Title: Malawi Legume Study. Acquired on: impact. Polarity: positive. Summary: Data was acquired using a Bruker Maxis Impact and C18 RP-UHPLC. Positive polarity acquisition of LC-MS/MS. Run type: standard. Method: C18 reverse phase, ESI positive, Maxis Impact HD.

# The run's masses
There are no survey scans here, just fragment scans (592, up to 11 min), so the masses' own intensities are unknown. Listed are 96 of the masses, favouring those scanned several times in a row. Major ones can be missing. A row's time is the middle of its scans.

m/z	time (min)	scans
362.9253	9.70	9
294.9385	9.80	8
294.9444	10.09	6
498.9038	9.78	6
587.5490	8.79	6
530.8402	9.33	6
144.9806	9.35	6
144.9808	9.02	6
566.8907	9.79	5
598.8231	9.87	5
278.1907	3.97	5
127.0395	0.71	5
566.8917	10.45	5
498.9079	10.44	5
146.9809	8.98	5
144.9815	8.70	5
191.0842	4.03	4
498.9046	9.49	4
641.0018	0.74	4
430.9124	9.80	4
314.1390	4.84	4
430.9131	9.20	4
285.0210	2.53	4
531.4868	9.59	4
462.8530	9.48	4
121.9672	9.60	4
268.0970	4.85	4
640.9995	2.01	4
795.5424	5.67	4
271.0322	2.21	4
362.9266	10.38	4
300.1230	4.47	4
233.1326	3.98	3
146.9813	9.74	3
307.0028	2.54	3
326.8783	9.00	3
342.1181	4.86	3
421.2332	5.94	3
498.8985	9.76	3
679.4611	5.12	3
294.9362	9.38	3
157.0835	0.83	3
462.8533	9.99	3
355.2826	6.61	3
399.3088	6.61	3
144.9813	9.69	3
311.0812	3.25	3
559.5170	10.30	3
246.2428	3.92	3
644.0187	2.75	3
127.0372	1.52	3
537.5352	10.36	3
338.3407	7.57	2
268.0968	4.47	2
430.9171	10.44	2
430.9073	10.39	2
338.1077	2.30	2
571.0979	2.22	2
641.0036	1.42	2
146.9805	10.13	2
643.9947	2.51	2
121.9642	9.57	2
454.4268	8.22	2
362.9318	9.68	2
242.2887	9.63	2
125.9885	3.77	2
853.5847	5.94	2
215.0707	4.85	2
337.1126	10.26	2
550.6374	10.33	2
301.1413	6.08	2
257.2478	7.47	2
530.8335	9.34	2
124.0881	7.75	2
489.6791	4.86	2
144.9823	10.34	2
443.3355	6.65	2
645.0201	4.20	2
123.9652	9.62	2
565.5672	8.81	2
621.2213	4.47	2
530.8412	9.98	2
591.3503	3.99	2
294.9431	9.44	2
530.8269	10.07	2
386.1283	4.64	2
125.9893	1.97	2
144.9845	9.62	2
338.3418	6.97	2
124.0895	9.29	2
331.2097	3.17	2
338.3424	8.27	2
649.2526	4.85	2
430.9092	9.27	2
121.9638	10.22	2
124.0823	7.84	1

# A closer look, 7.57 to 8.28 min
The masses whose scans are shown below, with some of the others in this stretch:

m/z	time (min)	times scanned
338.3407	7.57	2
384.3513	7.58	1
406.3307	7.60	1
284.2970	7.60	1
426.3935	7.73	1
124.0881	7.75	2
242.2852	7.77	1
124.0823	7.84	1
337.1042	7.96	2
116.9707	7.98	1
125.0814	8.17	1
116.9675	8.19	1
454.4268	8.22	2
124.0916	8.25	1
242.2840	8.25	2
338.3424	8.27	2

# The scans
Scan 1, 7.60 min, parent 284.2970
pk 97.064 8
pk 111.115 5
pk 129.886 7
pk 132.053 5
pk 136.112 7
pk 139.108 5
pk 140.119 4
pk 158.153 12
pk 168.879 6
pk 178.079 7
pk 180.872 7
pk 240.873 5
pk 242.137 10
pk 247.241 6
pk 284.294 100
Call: Ion formula probably C18H38NO+. A better scan would help confirm this.

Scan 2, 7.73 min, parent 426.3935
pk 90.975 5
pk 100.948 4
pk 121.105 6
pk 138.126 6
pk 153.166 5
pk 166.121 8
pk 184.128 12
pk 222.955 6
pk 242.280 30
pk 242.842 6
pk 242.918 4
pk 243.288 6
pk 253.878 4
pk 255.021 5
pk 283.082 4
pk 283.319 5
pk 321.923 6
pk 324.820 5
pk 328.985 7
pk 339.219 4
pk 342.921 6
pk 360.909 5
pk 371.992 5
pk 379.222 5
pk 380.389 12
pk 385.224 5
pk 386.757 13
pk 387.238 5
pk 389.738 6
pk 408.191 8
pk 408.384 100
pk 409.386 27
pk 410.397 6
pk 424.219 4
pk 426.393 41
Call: Composition C26H52NO3+; not identified further. A better scan would help confirm this.

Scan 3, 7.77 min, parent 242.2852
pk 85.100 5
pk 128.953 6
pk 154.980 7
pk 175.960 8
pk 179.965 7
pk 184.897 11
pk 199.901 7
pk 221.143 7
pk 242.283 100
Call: Ion formula probably C16H36N+.

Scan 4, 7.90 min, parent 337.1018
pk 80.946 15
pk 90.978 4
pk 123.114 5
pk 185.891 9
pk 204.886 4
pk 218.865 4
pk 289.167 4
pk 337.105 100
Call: Ion formula probably C18H18NaO5+. A better scan would help confirm this.

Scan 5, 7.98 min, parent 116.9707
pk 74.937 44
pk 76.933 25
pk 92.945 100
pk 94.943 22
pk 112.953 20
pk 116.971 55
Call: Reads as inorganic or metal-containing ion.

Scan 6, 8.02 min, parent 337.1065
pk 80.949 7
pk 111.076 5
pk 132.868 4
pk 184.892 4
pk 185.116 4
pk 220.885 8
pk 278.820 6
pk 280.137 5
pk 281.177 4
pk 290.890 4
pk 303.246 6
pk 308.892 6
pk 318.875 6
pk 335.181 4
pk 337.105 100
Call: Ion formula probably C18H18NaO5+. A better scan would help confirm this.

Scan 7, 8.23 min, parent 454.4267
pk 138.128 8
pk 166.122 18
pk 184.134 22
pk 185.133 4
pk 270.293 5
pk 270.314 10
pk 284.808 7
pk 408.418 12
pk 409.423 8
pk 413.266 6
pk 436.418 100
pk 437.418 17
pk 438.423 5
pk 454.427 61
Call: [M+H]+ of C28H55NO3; a weak lead is 10-(octadecylamino)-10-oxodecanoic acid, CCCCCCCCCCCCCCCCCCNC(=O)CCCCCCCCC(=O)O or something close to it.

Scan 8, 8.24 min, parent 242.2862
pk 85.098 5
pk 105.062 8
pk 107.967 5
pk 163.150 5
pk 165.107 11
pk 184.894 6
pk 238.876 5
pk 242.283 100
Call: Ion formula probably C16H36N+. A better scan would help confirm this.

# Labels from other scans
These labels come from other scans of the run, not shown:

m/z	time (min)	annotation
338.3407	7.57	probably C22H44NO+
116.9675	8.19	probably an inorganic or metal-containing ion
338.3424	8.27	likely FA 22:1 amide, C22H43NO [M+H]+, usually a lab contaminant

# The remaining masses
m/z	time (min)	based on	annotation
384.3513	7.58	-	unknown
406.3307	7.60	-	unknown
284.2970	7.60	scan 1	tentatively C18H38NO+
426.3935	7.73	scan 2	probably C26H52NO3+
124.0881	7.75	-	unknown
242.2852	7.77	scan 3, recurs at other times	tentatively C16H36N+ (perhaps background, or a peak's tail)
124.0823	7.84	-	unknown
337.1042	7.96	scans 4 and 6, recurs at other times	tentatively C18H18NaO5+ (perhaps background, or a peak's tail)
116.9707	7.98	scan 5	probably an inorganic or metal-containing ion
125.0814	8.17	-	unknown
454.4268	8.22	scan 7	tentatively 10-(octadecylamino)-10-oxodecanoic acid or an isomer, C28H55NO3 [M+H]+, usually a lab contaminant
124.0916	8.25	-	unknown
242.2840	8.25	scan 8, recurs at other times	tentatively C16H36N+ (perhaps background, or a peak's tail)